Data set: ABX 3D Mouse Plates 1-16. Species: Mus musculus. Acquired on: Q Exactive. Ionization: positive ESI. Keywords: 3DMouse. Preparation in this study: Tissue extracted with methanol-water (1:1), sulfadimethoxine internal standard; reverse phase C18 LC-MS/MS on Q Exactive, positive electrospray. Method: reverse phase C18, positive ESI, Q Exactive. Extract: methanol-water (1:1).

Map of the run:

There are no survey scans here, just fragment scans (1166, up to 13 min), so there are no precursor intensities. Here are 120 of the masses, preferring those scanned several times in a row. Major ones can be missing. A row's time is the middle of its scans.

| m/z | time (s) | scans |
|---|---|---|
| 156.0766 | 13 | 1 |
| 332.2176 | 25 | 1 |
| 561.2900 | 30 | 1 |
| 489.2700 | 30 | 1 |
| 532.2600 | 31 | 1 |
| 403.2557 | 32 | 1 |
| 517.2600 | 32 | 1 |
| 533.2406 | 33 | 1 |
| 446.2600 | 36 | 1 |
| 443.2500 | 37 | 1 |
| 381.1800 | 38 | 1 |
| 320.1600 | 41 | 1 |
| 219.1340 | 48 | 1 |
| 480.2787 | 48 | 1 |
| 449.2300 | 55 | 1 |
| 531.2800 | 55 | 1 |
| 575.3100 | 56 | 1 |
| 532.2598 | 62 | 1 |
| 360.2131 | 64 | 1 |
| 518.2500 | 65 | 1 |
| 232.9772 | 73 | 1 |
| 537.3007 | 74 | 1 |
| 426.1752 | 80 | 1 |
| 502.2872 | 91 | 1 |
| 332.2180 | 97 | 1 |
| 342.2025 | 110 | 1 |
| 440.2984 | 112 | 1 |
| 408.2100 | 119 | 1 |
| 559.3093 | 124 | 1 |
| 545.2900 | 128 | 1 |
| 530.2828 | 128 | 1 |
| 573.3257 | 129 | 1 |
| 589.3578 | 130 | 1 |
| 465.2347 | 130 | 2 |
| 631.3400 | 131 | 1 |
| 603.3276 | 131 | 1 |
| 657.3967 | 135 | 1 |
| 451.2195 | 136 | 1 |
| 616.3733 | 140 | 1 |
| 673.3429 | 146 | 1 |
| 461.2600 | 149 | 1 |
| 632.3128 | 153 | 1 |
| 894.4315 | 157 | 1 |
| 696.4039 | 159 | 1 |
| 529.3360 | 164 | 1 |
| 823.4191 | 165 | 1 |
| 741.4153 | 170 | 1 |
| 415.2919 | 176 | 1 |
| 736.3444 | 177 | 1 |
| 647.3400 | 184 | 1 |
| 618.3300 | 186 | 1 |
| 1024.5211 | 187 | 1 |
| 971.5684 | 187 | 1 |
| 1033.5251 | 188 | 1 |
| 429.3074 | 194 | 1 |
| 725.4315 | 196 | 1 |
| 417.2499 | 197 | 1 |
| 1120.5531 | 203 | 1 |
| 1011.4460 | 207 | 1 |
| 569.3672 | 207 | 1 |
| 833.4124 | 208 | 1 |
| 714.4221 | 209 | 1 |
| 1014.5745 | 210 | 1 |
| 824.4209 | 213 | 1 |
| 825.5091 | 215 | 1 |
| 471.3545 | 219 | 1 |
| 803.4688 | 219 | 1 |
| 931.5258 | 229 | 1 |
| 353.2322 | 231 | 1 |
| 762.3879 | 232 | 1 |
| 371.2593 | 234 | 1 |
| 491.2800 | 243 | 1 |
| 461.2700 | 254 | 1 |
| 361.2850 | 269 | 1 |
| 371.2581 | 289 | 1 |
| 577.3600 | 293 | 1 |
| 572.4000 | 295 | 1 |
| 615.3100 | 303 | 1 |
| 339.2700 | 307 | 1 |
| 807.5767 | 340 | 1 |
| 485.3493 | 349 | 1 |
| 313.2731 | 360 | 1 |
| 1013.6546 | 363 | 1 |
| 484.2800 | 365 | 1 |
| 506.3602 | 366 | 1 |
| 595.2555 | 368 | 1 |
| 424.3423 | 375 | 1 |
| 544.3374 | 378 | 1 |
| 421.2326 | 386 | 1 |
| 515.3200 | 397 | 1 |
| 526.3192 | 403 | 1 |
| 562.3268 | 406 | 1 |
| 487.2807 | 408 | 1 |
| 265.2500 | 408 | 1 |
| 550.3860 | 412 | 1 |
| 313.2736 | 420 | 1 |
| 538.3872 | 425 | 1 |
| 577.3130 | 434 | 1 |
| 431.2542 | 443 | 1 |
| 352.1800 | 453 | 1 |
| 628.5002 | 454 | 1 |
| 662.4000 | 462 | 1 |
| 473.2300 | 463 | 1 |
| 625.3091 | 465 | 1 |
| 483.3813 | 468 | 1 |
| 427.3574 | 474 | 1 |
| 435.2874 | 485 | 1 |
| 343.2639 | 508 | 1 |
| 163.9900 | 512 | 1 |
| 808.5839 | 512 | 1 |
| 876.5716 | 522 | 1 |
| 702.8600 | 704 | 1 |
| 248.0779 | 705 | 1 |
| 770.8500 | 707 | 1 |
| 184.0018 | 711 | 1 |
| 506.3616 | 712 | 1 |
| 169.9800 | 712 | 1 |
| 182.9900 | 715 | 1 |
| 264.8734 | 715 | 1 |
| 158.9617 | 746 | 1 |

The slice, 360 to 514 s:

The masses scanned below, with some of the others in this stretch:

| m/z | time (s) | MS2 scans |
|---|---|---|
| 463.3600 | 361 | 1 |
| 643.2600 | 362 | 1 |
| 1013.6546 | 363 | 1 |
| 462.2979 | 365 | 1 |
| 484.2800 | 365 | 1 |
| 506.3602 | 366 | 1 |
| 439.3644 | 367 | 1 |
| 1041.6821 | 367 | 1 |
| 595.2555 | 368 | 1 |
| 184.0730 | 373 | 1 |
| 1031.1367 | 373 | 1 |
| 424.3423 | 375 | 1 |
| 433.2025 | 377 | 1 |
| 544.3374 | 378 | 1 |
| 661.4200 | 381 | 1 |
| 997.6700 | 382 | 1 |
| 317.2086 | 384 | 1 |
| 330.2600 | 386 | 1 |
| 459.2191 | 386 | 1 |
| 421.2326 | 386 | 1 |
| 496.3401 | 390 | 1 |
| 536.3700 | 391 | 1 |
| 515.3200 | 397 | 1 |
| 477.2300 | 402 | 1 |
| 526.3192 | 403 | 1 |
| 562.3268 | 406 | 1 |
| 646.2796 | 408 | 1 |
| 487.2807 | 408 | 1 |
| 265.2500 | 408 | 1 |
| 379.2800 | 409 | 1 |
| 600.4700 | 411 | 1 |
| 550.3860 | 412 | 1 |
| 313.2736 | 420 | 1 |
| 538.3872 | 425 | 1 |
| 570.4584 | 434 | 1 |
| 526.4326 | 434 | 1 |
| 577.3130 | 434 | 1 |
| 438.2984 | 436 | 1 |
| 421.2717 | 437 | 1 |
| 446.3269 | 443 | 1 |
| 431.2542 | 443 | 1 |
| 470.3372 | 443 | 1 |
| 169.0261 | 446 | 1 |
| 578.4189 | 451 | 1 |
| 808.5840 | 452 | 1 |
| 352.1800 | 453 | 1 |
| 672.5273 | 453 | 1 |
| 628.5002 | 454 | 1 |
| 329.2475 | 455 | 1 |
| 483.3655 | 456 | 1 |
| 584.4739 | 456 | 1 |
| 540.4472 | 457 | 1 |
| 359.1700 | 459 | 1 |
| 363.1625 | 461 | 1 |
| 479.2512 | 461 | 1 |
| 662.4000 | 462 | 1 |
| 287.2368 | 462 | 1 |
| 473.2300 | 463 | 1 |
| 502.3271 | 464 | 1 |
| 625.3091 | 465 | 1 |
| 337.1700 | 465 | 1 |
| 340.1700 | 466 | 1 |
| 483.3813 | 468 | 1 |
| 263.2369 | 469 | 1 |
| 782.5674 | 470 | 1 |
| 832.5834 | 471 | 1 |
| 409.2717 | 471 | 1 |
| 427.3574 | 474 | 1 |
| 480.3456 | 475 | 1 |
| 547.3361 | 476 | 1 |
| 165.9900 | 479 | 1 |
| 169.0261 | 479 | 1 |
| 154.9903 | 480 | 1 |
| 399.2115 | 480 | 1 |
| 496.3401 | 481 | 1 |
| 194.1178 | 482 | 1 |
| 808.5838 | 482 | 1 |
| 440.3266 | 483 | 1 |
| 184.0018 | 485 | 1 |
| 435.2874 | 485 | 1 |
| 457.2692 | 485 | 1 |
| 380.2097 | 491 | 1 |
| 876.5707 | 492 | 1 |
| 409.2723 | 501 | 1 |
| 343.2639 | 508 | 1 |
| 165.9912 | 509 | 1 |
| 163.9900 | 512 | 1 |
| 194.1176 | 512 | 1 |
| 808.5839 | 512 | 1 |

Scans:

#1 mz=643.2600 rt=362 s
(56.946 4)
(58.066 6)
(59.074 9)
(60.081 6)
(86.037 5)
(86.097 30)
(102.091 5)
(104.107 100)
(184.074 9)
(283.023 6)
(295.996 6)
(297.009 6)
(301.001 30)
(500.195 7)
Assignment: Small ions: 104.107 C5H14NO+, 102.091 C5H12NO+, 86.097 C5H12N+, 60.081 C3H10N+, 58.066 C3H8N+. Commonly read as 104.107 (choline), though other structures fit.

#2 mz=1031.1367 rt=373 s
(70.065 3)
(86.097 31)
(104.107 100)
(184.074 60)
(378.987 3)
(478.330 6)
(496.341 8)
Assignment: Small ions: 104.107 C5H14NO+, 86.097 C5H12N+. Commonly read as 104.107 (choline), though other structures fit.

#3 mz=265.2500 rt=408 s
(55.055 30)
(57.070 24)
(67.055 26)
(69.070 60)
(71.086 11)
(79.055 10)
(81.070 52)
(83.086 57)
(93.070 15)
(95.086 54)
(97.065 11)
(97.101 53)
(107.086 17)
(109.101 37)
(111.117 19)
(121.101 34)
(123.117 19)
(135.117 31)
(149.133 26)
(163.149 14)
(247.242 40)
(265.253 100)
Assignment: Small ions: 71.086 C5H11+, 57.070 C4H9+, 55.055 C4H7+. Formula candidates: C16H34NaO+, score 0.22.

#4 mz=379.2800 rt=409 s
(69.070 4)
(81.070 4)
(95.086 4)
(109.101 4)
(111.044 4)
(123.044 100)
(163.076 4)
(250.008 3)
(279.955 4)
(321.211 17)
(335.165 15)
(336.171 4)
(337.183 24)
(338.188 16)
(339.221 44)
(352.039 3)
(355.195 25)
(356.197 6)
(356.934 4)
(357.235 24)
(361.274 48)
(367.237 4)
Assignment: Tentative composition C21H40NaO4+. Another ion of the same compound would help confirm this. Some main peaks are unassigned, so the spectrum may be mixed.

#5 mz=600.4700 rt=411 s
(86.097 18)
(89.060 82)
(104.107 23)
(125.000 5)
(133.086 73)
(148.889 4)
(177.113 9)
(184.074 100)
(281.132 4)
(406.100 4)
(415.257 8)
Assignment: Small ions: 133.086 C6H13O3+, 104.107 C5H14NO+, 89.060 C4H9O2+, 86.097 C5H12N+. Commonly read as 133.086 (polyethylene glycol unit), 104.107 (choline), 89.060 (polyethylene glycol unit), though other structures fit.

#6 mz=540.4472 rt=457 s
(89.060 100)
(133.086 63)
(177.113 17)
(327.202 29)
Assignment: [M+NH4]+ of C28H58O8; a weak lead is CCCCCCCCCCCCCCOCCOCCOCCOCCOCCOCCOCCO or something close to it. Confidence 0.61. Likely class: Organooxygen compounds.
Peak formulas, by exact mass: 327.202 C14H31O8+

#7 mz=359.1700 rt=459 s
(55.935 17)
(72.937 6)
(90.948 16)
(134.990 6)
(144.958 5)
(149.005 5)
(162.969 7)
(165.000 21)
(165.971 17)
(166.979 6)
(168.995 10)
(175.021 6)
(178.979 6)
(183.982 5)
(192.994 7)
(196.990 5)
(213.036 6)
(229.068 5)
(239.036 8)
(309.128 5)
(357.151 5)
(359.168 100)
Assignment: Reads as iron adduct ion (FeC17H35O2S+). Confidence 0.83.

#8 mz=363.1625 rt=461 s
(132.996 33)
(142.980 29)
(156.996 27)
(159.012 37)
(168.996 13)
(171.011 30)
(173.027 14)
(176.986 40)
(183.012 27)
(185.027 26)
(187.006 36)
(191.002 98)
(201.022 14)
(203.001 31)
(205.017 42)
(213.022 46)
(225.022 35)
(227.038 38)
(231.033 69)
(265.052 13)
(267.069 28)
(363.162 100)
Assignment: Formula candidates: C20H25ClFN2O+, score 0.22.

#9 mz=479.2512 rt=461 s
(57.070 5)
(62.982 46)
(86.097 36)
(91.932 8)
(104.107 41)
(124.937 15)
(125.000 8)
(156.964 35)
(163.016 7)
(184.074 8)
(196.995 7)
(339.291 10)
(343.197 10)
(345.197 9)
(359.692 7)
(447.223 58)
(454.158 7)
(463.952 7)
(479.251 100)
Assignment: Small ions: 104.107 C5H14NO+, 86.097 C5H12N+, 57.070 C4H9+. Commonly read as 104.107 (choline), though other structures fit.

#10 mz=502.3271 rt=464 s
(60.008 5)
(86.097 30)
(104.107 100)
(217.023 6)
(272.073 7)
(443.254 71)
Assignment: C24H50NNaO6P+; most likely C24H50NO6P as [M+Na]+. No structure assigned. Confidence 0.99.
Peak formulas, by exact mass: 60.008 CH2NO2+; 86.097 C5H12N+; 104.107 C5H14NO+; 217.023 C6H11NaO5P+; 443.254 C21H41NaO6P+

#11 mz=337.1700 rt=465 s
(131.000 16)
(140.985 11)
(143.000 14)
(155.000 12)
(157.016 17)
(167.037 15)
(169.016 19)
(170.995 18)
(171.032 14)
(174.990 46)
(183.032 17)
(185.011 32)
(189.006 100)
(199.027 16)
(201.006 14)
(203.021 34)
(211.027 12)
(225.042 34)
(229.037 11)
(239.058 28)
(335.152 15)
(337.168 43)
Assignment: Reads as nickel adduct ion (NiC15H35O2S+). Confidence 0.66.

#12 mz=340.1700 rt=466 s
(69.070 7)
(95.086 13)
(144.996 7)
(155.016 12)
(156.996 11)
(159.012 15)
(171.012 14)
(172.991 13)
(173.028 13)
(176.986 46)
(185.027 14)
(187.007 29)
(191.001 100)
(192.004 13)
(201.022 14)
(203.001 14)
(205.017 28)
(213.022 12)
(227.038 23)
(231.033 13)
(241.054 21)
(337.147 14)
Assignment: Small ions: 95.086 C7H11+, 69.070 C5H9+.

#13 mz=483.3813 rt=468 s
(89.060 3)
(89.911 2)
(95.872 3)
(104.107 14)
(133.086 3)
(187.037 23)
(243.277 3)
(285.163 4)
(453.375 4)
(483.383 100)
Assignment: Tentative composition C30H52NaO3+. A better scan would help confirm this.

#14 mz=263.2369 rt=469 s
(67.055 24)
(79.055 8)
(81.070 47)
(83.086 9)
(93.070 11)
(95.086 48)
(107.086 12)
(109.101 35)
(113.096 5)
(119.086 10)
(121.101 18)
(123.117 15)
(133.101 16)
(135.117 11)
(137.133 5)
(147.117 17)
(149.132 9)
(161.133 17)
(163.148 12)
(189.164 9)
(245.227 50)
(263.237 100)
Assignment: The ion is C18H31O+. Confidence 1.00. Likely class: Fatty Acyls.
Peak formulas, by exact mass: 67.055 C5H7+; 79.055 C6H7+; 81.070 C6H9+; 83.086 C6H11+; 93.070 C7H9+; 95.086 C7H11+; 107.086 C8H11+; 109.101 C8H13+; 113.096 C7H13O+; 119.086 C9H11+; 121.101 C9H13+; 123.117 C9H15+; 133.101 C10H13+; 135.117 C10H15+; 137.133 C10H17+; 147.117 C11H15+; 149.132 C11H17+; 161.133 C12H17+; 163.148 C12H19+; 189.164 C14H21+; 245.227 C18H29+; 263.237 C18H31O+ precursor

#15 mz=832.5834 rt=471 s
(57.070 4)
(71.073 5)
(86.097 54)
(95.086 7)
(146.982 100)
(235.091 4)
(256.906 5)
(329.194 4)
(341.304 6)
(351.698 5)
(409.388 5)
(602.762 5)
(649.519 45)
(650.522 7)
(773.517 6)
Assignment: C46H84NNaO8P+; most likely C46H84NO8P as [M+Na]+. No structure assigned. Confidence 0.81. Likely class: Glycerophospholipids.
Peak formulas, by exact mass: 57.070 C4H9+; 86.097 C5H12N+; 95.086 C7H11+; 146.982 C2H5NaO4P+

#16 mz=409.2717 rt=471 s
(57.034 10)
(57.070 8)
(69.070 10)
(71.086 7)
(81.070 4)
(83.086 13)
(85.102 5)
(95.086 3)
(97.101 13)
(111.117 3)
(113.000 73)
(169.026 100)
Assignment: C20H42O6P+; most likely C20H41O6P as [M+H]+. No structure assigned. Confidence 0.90.
Possible structures for C20H41O6P [M+H]+ (probability): CCCCCCCCCCCCCCCC1OCC(COP(=O)(O)OC)O1 (in silico) 0.19; other 0.81
Peak formulas, by exact mass: 57.034 C3H5O+; 57.070 C4H9+; 69.070 C5H9+; 71.086 C5H11+; 83.086 C6H11+; 85.102 C6H13+; 97.101 C7H13+; 113.000 CH6O4P+; 169.026 C4H10O5P+

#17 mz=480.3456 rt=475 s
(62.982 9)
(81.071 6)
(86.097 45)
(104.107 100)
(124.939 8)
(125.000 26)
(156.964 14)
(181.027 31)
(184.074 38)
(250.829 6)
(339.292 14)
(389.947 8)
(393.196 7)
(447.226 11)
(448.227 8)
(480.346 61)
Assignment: C24H51NO6P+; most likely C24H50NO6P as [M+H]+. No structure assigned. A better scan would help confirm this. Confidence 0.85.
Peak formulas, by exact mass: 81.071 C6H9+; 86.097 C5H12N+; 104.107 C5H14NO+; 125.000 C2H6O4P+; 181.027 C5H10O5P+; 184.074 C5H15NO4P+; 480.346 C24H51NO6P+ precursor

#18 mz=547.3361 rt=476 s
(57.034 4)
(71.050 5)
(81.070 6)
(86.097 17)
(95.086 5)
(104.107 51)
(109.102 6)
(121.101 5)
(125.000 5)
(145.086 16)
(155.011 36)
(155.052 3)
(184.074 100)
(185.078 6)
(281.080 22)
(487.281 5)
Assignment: Small ions: 145.086 C7H13O3+, 121.101 C9H13+, 109.102 C8H13+, 104.107 C5H14NO+, 95.086 C7H11+, 86.097 C5H12N+, 81.070 C6H9+, 71.050 C4H7O+. Commonly read as 104.107 (choline), though other structures fit. Formula candidates: C28H48N2NaO7+, score 0.29.

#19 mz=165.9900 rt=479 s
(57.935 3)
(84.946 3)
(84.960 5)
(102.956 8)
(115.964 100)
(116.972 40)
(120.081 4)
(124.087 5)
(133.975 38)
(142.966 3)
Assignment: Reads as inorganic or metal-containing ion. Confidence 0.80.

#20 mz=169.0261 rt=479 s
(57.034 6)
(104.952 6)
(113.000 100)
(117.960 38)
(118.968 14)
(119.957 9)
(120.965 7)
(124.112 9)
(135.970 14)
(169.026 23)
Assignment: C4H10O5P+; most likely C4H9O5P as [M+H]+. No structure assigned. Confidence 0.84. Likely class: Organic phosphoric acids and derivatives. A better scan would help confirm this.
Possible structures for C4H9O5P [M+H]+ (probability): methyl oxiran-2-ylmethyl hydrogen phosphate, COP(=O)(O)OCC1CO1 0.12; COP1(=O)OCC(O)CO1 0.03; other 0.85
Peak formulas, by exact mass: 57.034 C3H5O+; 113.000 CH6O4P+; 169.026 C4H10O5P+ precursor

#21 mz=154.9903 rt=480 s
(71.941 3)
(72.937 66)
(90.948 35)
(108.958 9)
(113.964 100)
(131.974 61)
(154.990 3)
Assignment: Reads as inorganic or metal-containing ion. Confidence 0.80.

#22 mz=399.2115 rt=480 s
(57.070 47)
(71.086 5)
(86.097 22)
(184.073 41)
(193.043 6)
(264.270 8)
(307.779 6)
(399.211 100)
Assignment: Small ions: 86.097 C5H12N+, 71.086 C5H11+, 57.070 C4H9+.

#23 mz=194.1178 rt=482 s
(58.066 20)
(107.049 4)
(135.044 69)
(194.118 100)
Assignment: [M]+ of C11H16NO2; best candidate, uncertain: (4-carboxyphenyl)methyl-trimethylazanium, C[N+](C)(C)Cc1ccc(C(=O)O)cc1. Confidence 0.58.
Possible structures for C11H16NO2 [M]+ (probability): (4-carboxyphenyl)methyl-trimethylazanium, C[N+](C)(C)Cc1ccc(C(=O)O)cc1 0.58; (3-carboxyphenyl)methyl-trimethylazanium, C[N+](C)(C)Cc1cccc(C(=O)O)c1 0.06; other 0.36
Peak formulas, by exact mass: 58.066 C3H8N+; 107.049 C7H7O+; 135.044 C8H7O2+; 194.118 C11H16NO2+ precursor

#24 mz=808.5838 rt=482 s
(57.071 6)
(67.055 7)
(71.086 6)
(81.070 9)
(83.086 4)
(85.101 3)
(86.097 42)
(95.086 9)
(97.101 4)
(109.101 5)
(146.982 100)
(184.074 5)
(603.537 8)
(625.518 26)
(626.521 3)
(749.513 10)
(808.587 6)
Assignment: C44H84NNaO8P+; most likely C44H84NO8P as [M+Na]+. No structure assigned. Confidence 0.71.
Peak formulas, by exact mass: 57.071 C4H9+; 67.055 C5H7+; 71.086 C5H11+; 81.070 C6H9+; 86.097 C5H12N+; 95.086 C7H11+; 97.101 C7H13+; 109.101 C8H13+; 146.982 C2H5NaO4P+; 603.537 C39H71O4+; 749.513 C41H75NaO8P+; 808.587 C44H84NNaO8P+ precursor

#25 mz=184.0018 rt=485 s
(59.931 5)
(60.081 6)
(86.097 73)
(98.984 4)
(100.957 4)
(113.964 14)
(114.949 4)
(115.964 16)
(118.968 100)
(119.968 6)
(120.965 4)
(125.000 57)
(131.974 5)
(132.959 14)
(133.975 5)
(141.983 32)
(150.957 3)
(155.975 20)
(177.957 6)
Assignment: Reads as inorganic or metal-containing ion. Confidence 0.80.

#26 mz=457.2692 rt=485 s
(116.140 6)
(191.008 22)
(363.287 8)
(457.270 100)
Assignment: Tentative composition C22H43NaO6P+. Confidence 0.84.
Possible structures for C22H43O6P [M+Na]+ (probability): (4-octadecanoyloxy-3-oxobutyl)phosphonic acid, CCCCCCCCCCCCCCCCCC(=O)OCC(=O)CCP(=O)(O)O 0.22; CCC(=O)CCCCCCCCCCCCCCCOC1COP(=O)(O)CC1O 0.06; other 0.72
Peak formulas, by exact mass: 191.008 C4H9NaO5P+; 363.287 C21H40NaO3+; 457.270 C22H43NaO6P+ precursor

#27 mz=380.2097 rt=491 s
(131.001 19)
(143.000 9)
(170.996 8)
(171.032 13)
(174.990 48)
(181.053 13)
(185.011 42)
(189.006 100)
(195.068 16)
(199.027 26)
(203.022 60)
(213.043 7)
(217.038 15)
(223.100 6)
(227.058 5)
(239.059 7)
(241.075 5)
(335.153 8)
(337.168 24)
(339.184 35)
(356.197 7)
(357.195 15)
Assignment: Reads as metal adduct ion. Confidence 0.87.

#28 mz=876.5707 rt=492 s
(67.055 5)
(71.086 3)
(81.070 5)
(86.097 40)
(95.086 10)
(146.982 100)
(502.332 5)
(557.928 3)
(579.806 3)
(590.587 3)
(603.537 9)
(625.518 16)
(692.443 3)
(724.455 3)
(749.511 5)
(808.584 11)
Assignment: Small ions: 95.086 C7H11+, 86.097 C5H12N+, 81.070 C6H9+. Commonly read as 86.097 (leucine or isoleucine immonium), though other structures fit.

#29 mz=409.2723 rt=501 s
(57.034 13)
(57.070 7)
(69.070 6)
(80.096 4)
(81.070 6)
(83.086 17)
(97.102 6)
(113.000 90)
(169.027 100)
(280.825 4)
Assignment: C20H42O6P+; most likely C20H41O6P as [M+H]+. No structure assigned. Confidence 0.89.
Possible structures for C20H41O6P [M+H]+ (probability): CCCCCCCCCCCCCCCC1OCC(COP(=O)(O)OC)O1 (in silico) 0.19; other 0.81
Peak formulas, by exact mass: 57.034 C3H5O+; 57.070 C4H9+; 69.070 C5H9+; 81.070 C6H9+; 83.086 C6H11+; 97.102 C7H13+; 113.000 CH6O4P+; 169.027 C4H10O5P+

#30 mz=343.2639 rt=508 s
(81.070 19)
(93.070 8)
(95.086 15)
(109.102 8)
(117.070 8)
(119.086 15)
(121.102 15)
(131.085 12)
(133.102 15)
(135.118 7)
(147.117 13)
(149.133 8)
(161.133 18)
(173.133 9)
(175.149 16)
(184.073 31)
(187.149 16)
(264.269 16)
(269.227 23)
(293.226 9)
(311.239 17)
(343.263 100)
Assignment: Neutral losses: CH4O to 311.239. Small ions: 173.133 C13H17+, 161.133 C12H17+, 149.133 C11H17+, 147.117 C11H15+, 135.118 C10H15+, 133.102 C10H13+, 121.102 C9H13+, 119.086 C9H11+, 117.070 C9H9+, 109.102 C8H13+, 95.086 C7H11+, 93.070 C7H9+, 81.070 C6H9+.

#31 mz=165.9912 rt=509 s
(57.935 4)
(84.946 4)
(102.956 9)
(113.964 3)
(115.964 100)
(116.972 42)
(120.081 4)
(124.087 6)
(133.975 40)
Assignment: Reads as inorganic or metal-containing ion. Confidence 0.80.

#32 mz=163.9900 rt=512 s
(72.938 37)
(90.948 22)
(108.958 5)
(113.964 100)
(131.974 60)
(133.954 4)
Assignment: Reads as inorganic or metal-containing ion. Confidence 0.80.

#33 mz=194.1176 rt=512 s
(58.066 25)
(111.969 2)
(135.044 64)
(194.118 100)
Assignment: [M]+ of C11H16NO2; best candidate, uncertain: (4-carboxyphenyl)methyl-trimethylazanium, C[N+](C)(C)Cc1ccc(C(=O)O)cc1. Confidence 0.58.
Possible structures for C11H16NO2 [M]+ (probability): (4-carboxyphenyl)methyl-trimethylazanium, C[N+](C)(C)Cc1ccc(C(=O)O)cc1 0.58; (3-carboxyphenyl)methyl-trimethylazanium, C[N+](C)(C)Cc1cccc(C(=O)O)c1 0.06; other 0.36
Peak formulas, by exact mass: 58.066 C3H8N+; 135.044 C8H7O2+; 194.118 C11H16NO2+ precursor

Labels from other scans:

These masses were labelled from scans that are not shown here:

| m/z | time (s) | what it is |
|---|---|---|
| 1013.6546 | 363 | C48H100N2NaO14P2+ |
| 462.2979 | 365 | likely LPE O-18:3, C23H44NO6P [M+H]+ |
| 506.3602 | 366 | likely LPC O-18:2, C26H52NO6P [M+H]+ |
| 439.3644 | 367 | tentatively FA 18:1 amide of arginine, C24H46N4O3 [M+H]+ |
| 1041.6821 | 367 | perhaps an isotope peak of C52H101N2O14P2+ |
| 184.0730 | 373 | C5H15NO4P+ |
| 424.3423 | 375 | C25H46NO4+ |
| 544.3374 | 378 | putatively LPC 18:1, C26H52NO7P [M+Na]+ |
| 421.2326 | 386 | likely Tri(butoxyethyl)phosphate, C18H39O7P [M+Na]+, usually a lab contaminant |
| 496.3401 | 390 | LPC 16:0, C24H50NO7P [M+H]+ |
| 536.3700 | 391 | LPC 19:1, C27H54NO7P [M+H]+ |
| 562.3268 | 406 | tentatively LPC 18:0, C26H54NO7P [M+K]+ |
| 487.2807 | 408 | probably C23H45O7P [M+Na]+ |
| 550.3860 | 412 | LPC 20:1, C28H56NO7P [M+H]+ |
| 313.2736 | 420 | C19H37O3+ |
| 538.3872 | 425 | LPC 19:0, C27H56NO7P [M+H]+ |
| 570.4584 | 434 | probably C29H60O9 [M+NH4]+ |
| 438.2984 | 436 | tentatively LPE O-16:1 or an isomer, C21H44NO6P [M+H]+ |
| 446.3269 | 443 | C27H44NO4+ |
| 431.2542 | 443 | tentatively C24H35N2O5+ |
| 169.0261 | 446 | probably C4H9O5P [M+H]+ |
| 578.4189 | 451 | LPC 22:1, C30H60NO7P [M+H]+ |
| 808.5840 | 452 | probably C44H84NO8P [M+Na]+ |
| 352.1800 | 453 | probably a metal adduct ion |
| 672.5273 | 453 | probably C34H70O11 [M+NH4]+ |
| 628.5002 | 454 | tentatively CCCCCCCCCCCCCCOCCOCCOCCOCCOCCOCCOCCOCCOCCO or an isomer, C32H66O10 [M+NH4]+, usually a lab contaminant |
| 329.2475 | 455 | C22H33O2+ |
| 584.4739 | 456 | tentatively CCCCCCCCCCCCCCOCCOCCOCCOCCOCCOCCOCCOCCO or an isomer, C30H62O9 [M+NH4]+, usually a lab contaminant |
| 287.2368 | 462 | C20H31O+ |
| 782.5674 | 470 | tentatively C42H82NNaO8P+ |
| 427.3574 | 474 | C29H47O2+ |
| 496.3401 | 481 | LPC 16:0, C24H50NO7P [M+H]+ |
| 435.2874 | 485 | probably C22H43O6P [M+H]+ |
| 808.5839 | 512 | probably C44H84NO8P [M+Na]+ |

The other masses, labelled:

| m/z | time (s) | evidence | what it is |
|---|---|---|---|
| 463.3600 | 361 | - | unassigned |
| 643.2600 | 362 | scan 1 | unassigned |
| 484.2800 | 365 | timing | probably [M+Na]+ of the molecule that gives 462.2979 (likely LPE O-18:3) |
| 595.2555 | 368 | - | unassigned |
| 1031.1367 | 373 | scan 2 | unassigned |
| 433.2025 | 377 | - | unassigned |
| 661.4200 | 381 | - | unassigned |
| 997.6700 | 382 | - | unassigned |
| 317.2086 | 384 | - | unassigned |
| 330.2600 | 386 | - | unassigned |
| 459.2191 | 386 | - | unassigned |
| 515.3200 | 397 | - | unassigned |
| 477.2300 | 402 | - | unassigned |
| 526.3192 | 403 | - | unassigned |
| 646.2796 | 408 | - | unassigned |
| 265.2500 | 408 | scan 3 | unassigned |
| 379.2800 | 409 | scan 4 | tentatively C21H40NaO4+ (the spectrum may be mixed) |
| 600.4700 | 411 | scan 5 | unassigned |
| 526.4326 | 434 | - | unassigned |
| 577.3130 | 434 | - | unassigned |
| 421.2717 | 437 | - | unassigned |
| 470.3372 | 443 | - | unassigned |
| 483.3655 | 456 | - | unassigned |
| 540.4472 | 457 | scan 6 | tentatively CCCCCCCCCCCCCCOCCOCCOCCOCCOCCOCCOCCO or an isomer, C28H58O8 [M+NH4]+, usually a lab contaminant |
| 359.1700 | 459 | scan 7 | probably an iron adduct ion |
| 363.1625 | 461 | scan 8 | unassigned |
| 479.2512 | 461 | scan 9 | unassigned |
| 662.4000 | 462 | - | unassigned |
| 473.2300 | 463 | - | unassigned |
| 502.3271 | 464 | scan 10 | probably C24H50NO6P [M+Na]+ |
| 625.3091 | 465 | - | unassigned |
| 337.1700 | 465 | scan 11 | probably a nickel adduct ion |
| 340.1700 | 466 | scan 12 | unassigned |
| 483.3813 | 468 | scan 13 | tentatively C30H52NaO3+ |
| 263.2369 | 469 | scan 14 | C18H31O+ |
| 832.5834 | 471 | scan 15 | probably C46H84NO8P [M+Na]+ |
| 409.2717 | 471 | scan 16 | probably C20H41O6P [M+H]+ |
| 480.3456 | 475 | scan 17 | probably C24H50NO6P [M+H]+ |
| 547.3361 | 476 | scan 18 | unassigned |
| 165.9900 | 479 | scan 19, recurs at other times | probably an inorganic or metal-containing ion (perhaps background, or a peak's tail) |
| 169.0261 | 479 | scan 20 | probably C4H9O5P [M+H]+ |
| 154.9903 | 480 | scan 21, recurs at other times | probably an inorganic or metal-containing ion (perhaps background, or a peak's tail) |
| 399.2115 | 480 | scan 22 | unassigned |
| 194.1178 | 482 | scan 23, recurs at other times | tentatively (4-carboxyphenyl)methyl-trimethylazanium, C11H16NO2 [M]+, usually a lab contaminant (perhaps background, or a peak's tail) |
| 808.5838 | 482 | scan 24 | probably C44H84NO8P [M+Na]+ |
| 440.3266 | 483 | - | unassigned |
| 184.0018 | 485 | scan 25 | probably an inorganic or metal-containing ion |
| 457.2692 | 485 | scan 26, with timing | probably [M+Na]+ of the molecule that gives 435.2874 (C22H43O6P) |
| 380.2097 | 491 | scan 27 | probably a metal adduct ion |
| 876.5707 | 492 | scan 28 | unassigned |
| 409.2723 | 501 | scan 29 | probably C20H41O6P [M+H]+ |
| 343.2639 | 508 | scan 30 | unassigned |
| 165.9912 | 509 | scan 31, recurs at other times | probably an inorganic or metal-containing ion (perhaps background, or a peak's tail) |
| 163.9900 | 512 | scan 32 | probably an inorganic or metal-containing ion |
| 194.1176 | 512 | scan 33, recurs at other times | tentatively (4-carboxyphenyl)methyl-trimethylazanium, C11H16NO2 [M]+, usually a lab contaminant (perhaps background, or a peak's tail) |

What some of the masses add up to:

- At 365 s, 2 masses probably come from one molecule, likely LPE O-18:3 (C23H44NO6P): 462.2979 [M+H]+ and 484.2800 [M+Na]+.
- At 485 s, 2 masses probably come from one molecule, C22H43O6P: 435.2874 [M+H]+ and 457.2692 [M+Na]+.